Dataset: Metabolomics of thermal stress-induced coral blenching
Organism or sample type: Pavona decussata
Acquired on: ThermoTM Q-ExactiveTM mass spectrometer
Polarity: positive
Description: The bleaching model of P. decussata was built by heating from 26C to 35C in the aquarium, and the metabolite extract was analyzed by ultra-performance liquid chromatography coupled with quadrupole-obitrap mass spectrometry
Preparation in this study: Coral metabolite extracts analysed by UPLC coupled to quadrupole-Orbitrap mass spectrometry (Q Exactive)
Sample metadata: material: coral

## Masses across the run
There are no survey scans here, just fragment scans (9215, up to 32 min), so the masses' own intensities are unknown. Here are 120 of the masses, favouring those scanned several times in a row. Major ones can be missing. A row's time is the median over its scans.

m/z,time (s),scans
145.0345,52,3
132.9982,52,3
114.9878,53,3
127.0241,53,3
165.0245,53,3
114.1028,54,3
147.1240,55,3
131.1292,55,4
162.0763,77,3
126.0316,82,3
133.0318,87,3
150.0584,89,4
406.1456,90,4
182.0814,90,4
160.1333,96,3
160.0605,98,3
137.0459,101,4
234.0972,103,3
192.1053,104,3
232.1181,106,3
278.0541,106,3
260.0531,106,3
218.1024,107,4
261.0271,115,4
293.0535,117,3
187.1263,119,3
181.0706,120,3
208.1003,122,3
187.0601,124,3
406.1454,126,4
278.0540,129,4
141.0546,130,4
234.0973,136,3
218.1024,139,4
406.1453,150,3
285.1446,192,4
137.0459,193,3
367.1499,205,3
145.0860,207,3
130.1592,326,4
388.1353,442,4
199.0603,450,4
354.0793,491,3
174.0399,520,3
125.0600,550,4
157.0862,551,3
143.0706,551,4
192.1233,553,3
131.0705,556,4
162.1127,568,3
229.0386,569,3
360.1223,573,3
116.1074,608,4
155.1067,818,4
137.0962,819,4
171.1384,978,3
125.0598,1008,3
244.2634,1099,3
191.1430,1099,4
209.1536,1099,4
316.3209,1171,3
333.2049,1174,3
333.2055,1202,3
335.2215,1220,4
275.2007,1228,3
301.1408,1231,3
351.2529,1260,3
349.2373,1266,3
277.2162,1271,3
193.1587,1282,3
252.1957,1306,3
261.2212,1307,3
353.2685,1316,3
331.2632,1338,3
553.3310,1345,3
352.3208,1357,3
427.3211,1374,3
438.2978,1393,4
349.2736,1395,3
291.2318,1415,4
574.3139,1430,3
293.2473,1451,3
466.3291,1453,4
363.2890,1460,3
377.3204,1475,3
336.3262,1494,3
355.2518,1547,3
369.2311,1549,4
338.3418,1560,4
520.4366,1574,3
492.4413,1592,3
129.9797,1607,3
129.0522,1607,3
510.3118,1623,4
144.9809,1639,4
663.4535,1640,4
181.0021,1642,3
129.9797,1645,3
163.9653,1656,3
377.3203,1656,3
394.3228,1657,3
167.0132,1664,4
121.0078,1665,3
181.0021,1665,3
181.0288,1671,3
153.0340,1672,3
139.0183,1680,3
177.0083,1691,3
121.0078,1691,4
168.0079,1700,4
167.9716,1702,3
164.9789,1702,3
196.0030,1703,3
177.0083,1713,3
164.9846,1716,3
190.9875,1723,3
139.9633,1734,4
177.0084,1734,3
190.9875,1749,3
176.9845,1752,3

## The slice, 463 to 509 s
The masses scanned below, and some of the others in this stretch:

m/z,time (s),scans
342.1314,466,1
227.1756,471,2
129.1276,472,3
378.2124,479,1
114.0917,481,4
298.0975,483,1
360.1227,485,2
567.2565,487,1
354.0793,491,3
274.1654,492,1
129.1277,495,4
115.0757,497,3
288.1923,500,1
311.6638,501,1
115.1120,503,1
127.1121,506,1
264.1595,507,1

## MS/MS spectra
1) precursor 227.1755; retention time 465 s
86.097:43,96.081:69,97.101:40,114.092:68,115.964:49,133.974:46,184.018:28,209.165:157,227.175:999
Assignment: The ion is C12H23N2O2+. Confidence 0.98.
Fragment ions:
- m/z 86.097 C5H12N+
- m/z 96.081 C6H10N+
- m/z 97.101 C7H13+
- m/z 114.092 C6H12NO+
- m/z 209.165 C12H21N2O+ (H2O lost)
- m/z 227.175 precursor

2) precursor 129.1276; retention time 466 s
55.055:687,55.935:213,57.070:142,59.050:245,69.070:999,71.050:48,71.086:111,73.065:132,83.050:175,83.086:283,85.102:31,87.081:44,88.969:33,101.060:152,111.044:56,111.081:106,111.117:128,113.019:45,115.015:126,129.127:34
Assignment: C8H17O+; most likely C8H16O as [M+H]+. No structure assigned. Confidence 0.96.
Fragment ions:
- m/z 55.055 C4H7+ (C4H10O lost)
- m/z 57.070 C4H9+ (C4H8O lost)
- m/z 59.050 C3H7O+ (C5H10 lost)
- m/z 69.070 C5H9+ (C3H8O lost)
- m/z 71.050 C4H7O+ (C4H10 lost)
- m/z 71.086 C5H11+ (C3H6O lost)
- m/z 73.065 C4H9O+ (C4H8 lost)
- m/z 83.086 C6H11+ (C2H6O lost)
- m/z 87.081 C5H11O+ (C3H6 lost)
- m/z 111.117 C8H15+ (H2O lost)
- m/z 129.127 precursor
Candidates for C8H16O [M+H]+, with the chance of each:
- 1-Octen-3-ol, C=CC(O)CCCCC: 0.09
- 2,5-dimethylhexanal, CC(C)CCC(C)C=O: 0.04
- 2-methylheptanal, CCCCCC(C)C=O: 0.03
- none of these: 0.84

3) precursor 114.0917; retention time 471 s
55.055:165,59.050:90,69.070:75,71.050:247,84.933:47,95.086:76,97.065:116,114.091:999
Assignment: The ion is C6H12NO+. Confidence 0.99.
Fragment ions:
- m/z 55.055 C4H7+ (C2H5NO lost)
- m/z 59.050 C3H7O+ (C3H5N lost)
- m/z 69.070 C5H9+ (CH3NO lost)
- m/z 71.050 C4H7O+ (C2H5N lost)
- m/z 97.065 C6H9O+ (NH3 lost)
- m/z 114.091 precursor

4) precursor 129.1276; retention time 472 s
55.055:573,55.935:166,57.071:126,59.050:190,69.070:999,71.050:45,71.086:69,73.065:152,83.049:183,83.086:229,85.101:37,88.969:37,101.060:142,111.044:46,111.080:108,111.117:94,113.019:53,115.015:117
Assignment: C8H17O+; most likely C8H16O as [M+H]+. No structure assigned. Confidence 0.96.
Fragment ions:
- m/z 55.055 C4H7+ (C4H10O lost)
- m/z 57.071 C4H9+ (C4H8O lost)
- m/z 59.050 C3H7O+ (C5H10 lost)
- m/z 69.070 C5H9+ (C3H8O lost)
- m/z 71.050 C4H7O+ (C4H10 lost)
- m/z 71.086 C5H11+ (C3H6O lost)
- m/z 73.065 C4H9O+ (C4H8 lost)
- m/z 83.086 C6H11+ (C2H6O lost)
- m/z 111.117 C8H15+ (H2O lost)
Candidates for C8H16O [M+H]+, with the chance of each:
- 1-Octen-3-ol, C=CC(O)CCCCC: 0.09
- 2,5-dimethylhexanal, CC(C)CCC(C)C=O: 0.04
- 2-methylheptanal, CCCCCC(C)C=O: 0.03
- none of these: 0.84

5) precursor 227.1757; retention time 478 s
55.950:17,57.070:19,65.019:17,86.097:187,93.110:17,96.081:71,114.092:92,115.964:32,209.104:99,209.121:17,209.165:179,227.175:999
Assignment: The ion is C12H23N2O2+. Confidence 0.99.
Fragment ions:
- m/z 57.070 C4H9+
- m/z 86.097 C5H12N+
- m/z 96.081 C6H10N+
- m/z 114.092 C6H12NO+
- m/z 209.165 C12H21N2O+ (H2O lost)
- m/z 227.175 precursor

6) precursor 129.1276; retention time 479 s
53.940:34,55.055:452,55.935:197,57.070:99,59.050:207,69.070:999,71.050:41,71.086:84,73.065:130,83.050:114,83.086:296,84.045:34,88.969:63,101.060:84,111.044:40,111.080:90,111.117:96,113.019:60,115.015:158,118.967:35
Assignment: C8H17O+; most likely C8H16O as [M+H]+. No structure assigned. Confidence 0.96.
Fragment ions:
- m/z 55.055 C4H7+ (C4H10O lost)
- m/z 57.070 C4H9+ (C4H8O lost)
- m/z 59.050 C3H7O+ (C5H10 lost)
- m/z 69.070 C5H9+ (C3H8O lost)
- m/z 71.050 C4H7O+ (C4H10 lost)
- m/z 71.086 C5H11+ (C3H6O lost)
- m/z 73.065 C4H9O+ (C4H8 lost)
- m/z 83.086 C6H11+ (C2H6O lost)
- m/z 111.117 C8H15+ (H2O lost)
Candidates for C8H16O [M+H]+, with the chance of each:
- 1-Octen-3-ol, C=CC(O)CCCCC: 0.09
- 2,5-dimethylhexanal, CC(C)CCC(C)C=O: 0.04
- 2-methylheptanal, CCCCCC(C)C=O: 0.03
- none of these: 0.84

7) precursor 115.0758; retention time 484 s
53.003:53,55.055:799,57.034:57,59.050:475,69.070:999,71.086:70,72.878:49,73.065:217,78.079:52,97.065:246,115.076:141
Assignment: C6H11O2+; most likely C6H10O2 as [M+H]+. No structure assigned. Confidence 0.96.
Fragment ions:
- m/z 53.003 C3HO+
- m/z 55.055 C4H7+ (C2H4O2 lost)
- m/z 57.034 C3H5O+ (C3H6O lost)
- m/z 59.050 C3H7O+ (C3H4O lost)
- m/z 69.070 C5H9+ (CH2O2 lost)
- m/z 71.086 C5H11+ (CO2 lost)
- m/z 73.065 C4H9O+ (C2H2O lost)
- m/z 97.065 C6H9O+ (H2O lost)
- m/z 115.076 precursor

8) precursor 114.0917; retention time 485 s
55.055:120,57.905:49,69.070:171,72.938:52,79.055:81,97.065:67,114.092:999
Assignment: The ion is C6H12NO+. Confidence 1.00.
Fragment ions:
- m/z 55.055 C4H7+ (C2H5NO lost)
- m/z 69.070 C5H9+ (CH3NO lost)
- m/z 79.055 C6H7+ (H2O + NH3 lost)
- m/z 97.065 C6H9O+ (NH3 lost)
- m/z 114.092 precursor

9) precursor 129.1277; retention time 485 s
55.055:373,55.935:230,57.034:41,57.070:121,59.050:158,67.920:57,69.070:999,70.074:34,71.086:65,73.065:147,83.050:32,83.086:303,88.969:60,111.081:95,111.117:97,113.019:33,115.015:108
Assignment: C8H17O+; most likely C8H16O as [M+H]+. No structure assigned. Confidence 0.97.
Fragment ions:
- m/z 55.055 C4H7+ (C4H10O lost)
- m/z 57.034 C3H5O+ (C5H12 lost)
- m/z 57.070 C4H9+ (C4H8O lost)
- m/z 59.050 C3H7O+ (C5H10 lost)
- m/z 69.070 C5H9+ (C3H8O lost)
- m/z 71.086 C5H11+ (C3H6O lost)
- m/z 73.065 C4H9O+ (C4H8 lost)
- m/z 83.086 C6H11+ (C2H6O lost)
- m/z 111.117 C8H15+ (H2O lost)
Candidates for C8H16O [M+H]+, with the chance of each:
- 1-Octen-3-ol, C=CC(O)CCCCC: 0.09
- 2,5-dimethylhexanal, CC(C)CCC(C)C=O: 0.04
- 2-methylheptanal, CCCCCC(C)C=O: 0.03
- none of these: 0.84

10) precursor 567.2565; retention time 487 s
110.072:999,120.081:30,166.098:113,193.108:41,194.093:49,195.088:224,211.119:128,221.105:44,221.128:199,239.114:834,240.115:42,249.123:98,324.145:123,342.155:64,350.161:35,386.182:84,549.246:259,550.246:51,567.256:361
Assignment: C28H35N6O7+; most likely C28H34N6O7 as [M+H]+. No structure assigned. Confidence 1.00.
Fragment ions:
- m/z 110.072 C5H8N3+
- m/z 166.098 C8H12N3O+
- m/z 194.093 C9H12N3O2+
- m/z 211.119 C9H15N4O2+
- m/z 221.128 C12H17N2O2+
- m/z 324.145 C16H22NO6+
- m/z 342.155 C16H24NO7+
- m/z 549.246 C28H33N6O6+ (H2O lost)
- m/z 567.256 precursor
Candidates for C28H34N6O7 [M+H]+, with the chance of each:
- CC(O)C(NC(=O)C(N)Cc1cnc[nH]1)C(=O)NC(Cc1ccccc1)C(=O)NC(Cc1ccc(O)cc1)C(=O)O (in silico): 0.19
- none of these: 0.81

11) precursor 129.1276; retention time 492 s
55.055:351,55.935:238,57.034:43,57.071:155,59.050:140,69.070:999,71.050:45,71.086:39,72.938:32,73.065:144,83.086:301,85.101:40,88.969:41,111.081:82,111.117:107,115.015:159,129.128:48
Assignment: C8H17O+; most likely C8H16O as [M+H]+. No structure assigned. Confidence 0.98.
Fragment ions:
- m/z 55.055 C4H7+ (C4H10O lost)
- m/z 57.034 C3H5O+ (C5H12 lost)
- m/z 57.071 C4H9+ (C4H8O lost)
- m/z 59.050 C3H7O+ (C5H10 lost)
- m/z 69.070 C5H9+ (C3H8O lost)
- m/z 71.050 C4H7O+ (C4H10 lost)
- m/z 73.065 C4H9O+ (C4H8 lost)
- m/z 83.086 C6H11+ (C2H6O lost)
- m/z 85.101 C6H13+ (C2H4O lost)
- m/z 111.117 C8H15+ (H2O lost)
- m/z 129.128 precursor
Candidates for C8H16O [M+H]+, with the chance of each:
- 1-Octen-3-ol, C=CC(O)CCCCC: 0.09
- 2,5-dimethylhexanal, CC(C)CCC(C)C=O: 0.04
- 2-methylheptanal, CCCCCC(C)C=O: 0.03
- none of these: 0.84

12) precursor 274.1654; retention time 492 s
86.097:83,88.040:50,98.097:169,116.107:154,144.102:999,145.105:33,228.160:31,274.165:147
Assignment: Best formula C13H23NO5 as [M+H]+; not identified further.
Fragment ions:
- m/z 86.097 C5H12N+
- m/z 88.040 C3H6NO2+
- m/z 98.097 C6H12N+
- m/z 116.107 C6H14NO+
- m/z 144.102 C7H14NO2+
- m/z 274.165 precursor

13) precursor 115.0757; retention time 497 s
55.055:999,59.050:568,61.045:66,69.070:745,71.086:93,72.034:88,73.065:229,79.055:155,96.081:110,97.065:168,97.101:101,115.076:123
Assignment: C6H11O2+; most likely C6H10O2 as [M+H]+. No structure assigned. Confidence 0.95.
Fragment ions:
- m/z 55.055 C4H7+ (C2H4O2 lost)
- m/z 59.050 C3H7O+ (C3H4O lost)
- m/z 69.070 C5H9+ (CH2O2 lost)
- m/z 71.086 C5H11+ (CO2 lost)
- m/z 73.065 C4H9O+ (C2H2O lost)
- m/z 79.055 C6H7+ (2 H2O lost)
- m/z 97.065 C6H9O+ (H2O lost)
- m/z 115.076 precursor

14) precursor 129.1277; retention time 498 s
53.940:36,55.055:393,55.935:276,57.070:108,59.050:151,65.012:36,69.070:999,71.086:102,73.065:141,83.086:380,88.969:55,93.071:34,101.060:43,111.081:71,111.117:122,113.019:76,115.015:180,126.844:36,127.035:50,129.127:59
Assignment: C8H17O+; most likely C8H16O as [M+H]+. No structure assigned. Confidence 0.98.
Fragment ions:
- m/z 55.055 C4H7+ (C4H10O lost)
- m/z 57.070 C4H9+ (C4H8O lost)
- m/z 59.050 C3H7O+ (C5H10 lost)
- m/z 69.070 C5H9+ (C3H8O lost)
- m/z 71.086 C5H11+ (C3H6O lost)
- m/z 73.065 C4H9O+ (C4H8 lost)
- m/z 83.086 C6H11+ (C2H6O lost)
- m/z 111.117 C8H15+ (H2O lost)
- m/z 129.127 precursor
Candidates for C8H16O [M+H]+, with the chance of each:
- 1-Octen-3-ol, C=CC(O)CCCCC: 0.09
- 2,5-dimethylhexanal, CC(C)CCC(C)C=O: 0.04
- 2-methylheptanal, CCCCCC(C)C=O: 0.03
- none of these: 0.84

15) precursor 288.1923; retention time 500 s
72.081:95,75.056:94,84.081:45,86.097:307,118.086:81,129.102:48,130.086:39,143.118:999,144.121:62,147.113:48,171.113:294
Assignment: C13H26N3O4+; most likely C13H25N3O4 as [M+H]+. No structure assigned. Confidence 0.98.
Fragment ions:
- m/z 72.081 C4H10N+
- m/z 75.056 C2H7N2O+
- m/z 84.081 C5H10N+
- m/z 86.097 C5H12N+
- m/z 118.086 C5H12NO2+
- m/z 129.102 C6H13N2O+
- m/z 143.118 C7H15N2O+
- m/z 147.113 C6H15N2O2+
- m/z 171.113 C8H15N2O2+
Candidates for C13H25N3O4 [M+H]+, with the chance of each:
- Gly-Ile-Val, CCC(C)C(NC(=O)CN)C(=O)NC(C(=O)O)C(C)C: 0.23
- Gly-Leu-Val, CC(C)CC(NC(=O)CN)C(=O)NC(C(=O)O)C(C)C: 0.07
- none of these: 0.70

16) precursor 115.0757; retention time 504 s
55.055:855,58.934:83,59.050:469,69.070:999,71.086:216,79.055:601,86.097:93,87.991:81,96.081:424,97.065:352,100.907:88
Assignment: C6H11O2+; most likely C6H10O2 as [M+H]+. No structure assigned. Confidence 0.92.
Fragment ions:
- m/z 55.055 C4H7+ (C2H4O2 lost)
- m/z 59.050 C3H7O+ (C3H4O lost)
- m/z 69.070 C5H9+ (CH2O2 lost)
- m/z 71.086 C5H11+ (CO2 lost)
- m/z 79.055 C6H7+ (2 H2O lost)
- m/z 97.065 C6H9O+ (H2O lost)

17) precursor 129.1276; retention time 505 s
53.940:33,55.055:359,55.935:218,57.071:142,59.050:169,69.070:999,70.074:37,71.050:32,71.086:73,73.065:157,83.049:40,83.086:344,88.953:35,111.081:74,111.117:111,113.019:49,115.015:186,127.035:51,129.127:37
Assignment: C8H17O+; most likely C8H16O as [M+H]+. No structure assigned. Confidence 0.97.
Fragment ions:
- m/z 55.055 C4H7+ (C4H10O lost)
- m/z 57.071 C4H9+ (C4H8O lost)
- m/z 59.050 C3H7O+ (C5H10 lost)
- m/z 69.070 C5H9+ (C3H8O lost)
- m/z 71.086 C5H11+ (C3H6O lost)
- m/z 73.065 C4H9O+ (C4H8 lost)
- m/z 83.086 C6H11+ (C2H6O lost)
- m/z 111.117 C8H15+ (H2O lost)
- m/z 129.127 precursor
Candidates for C8H16O [M+H]+, with the chance of each:
- 1-Octen-3-ol, C=CC(O)CCCCC: 0.09
- 2,5-dimethylhexanal, CC(C)CCC(C)C=O: 0.04
- 2-methylheptanal, CCCCCC(C)C=O: 0.03
- none of these: 0.84

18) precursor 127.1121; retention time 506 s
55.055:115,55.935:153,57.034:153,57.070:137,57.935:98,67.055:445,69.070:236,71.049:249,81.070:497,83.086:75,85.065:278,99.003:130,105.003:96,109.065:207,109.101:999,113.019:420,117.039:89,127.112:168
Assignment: C8H15O+; most likely C8H14O as [M+H]+. No structure assigned. Confidence 0.87.
Fragment ions:
- m/z 55.055 C4H7+ (C4H8O lost)
- m/z 57.034 C3H5O+ (C5H10 lost)
- m/z 57.070 C4H9+ (C4H6O lost)
- m/z 67.055 C5H7+ (C3H8O lost)
- m/z 69.070 C5H9+ (C3H6O lost)
- m/z 71.049 C4H7O+ (C4H8 lost)
- m/z 81.070 C6H9+ (C2H6O lost)
- m/z 83.086 C6H11+ (C2H4O lost)
- m/z 85.065 C5H9O+ (C3H6 lost)
- m/z 109.101 C8H13+ (H2O lost)
- m/z 127.112 precursor
Candidates for C8H14O [M+H]+, with the chance of each:
- Oct-1-en-3-one, C=CC(=O)CCCCC: 0.28
- 5-Methyl-5-hepten-2-one, CC=C(C)CCC(C)=O: 0.07
- 4-methylhept-3-enal, CCCC(C)=CCC=O: 0.05
- 2-Propan-2-ylcyclopentan-1-one, CC(C)C1CCCC1=O: 0.03
- none of these: 0.57

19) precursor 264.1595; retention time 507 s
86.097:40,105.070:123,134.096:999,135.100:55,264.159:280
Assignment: Tentative composition C15H22NO3+. Confidence 0.76.
Fragment ions:
- m/z 105.070 C8H9+
- m/z 134.096 C9H12N+
- m/z 264.159 precursor

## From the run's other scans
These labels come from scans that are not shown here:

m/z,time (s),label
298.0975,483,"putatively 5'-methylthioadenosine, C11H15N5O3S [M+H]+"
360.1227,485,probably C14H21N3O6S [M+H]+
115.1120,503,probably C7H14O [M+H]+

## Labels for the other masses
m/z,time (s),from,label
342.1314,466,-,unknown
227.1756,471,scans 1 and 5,C12H23N2O2+
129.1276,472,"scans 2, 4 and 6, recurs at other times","probably C8H16O [M+H]+ (perhaps background, or a peak's tail)"
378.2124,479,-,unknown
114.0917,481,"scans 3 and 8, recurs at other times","C6H12NO+ (perhaps background, or a peak's tail)"
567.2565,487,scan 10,probably C28H34N6O7 [M+H]+
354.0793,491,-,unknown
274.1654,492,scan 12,probably C13H23NO5 [M+H]+
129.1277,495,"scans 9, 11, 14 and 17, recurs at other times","probably C8H16O [M+H]+ (perhaps background, or a peak's tail)"
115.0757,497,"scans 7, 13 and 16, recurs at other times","probably C6H10O2 [M+H]+ (perhaps background, or a peak's tail)"
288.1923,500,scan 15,probably C13H25N3O4 [M+H]+
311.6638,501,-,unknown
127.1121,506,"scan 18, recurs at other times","probably C8H14O [M+H]+ (perhaps background, or a peak's tail)"
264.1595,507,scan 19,tentatively C15H22NO3+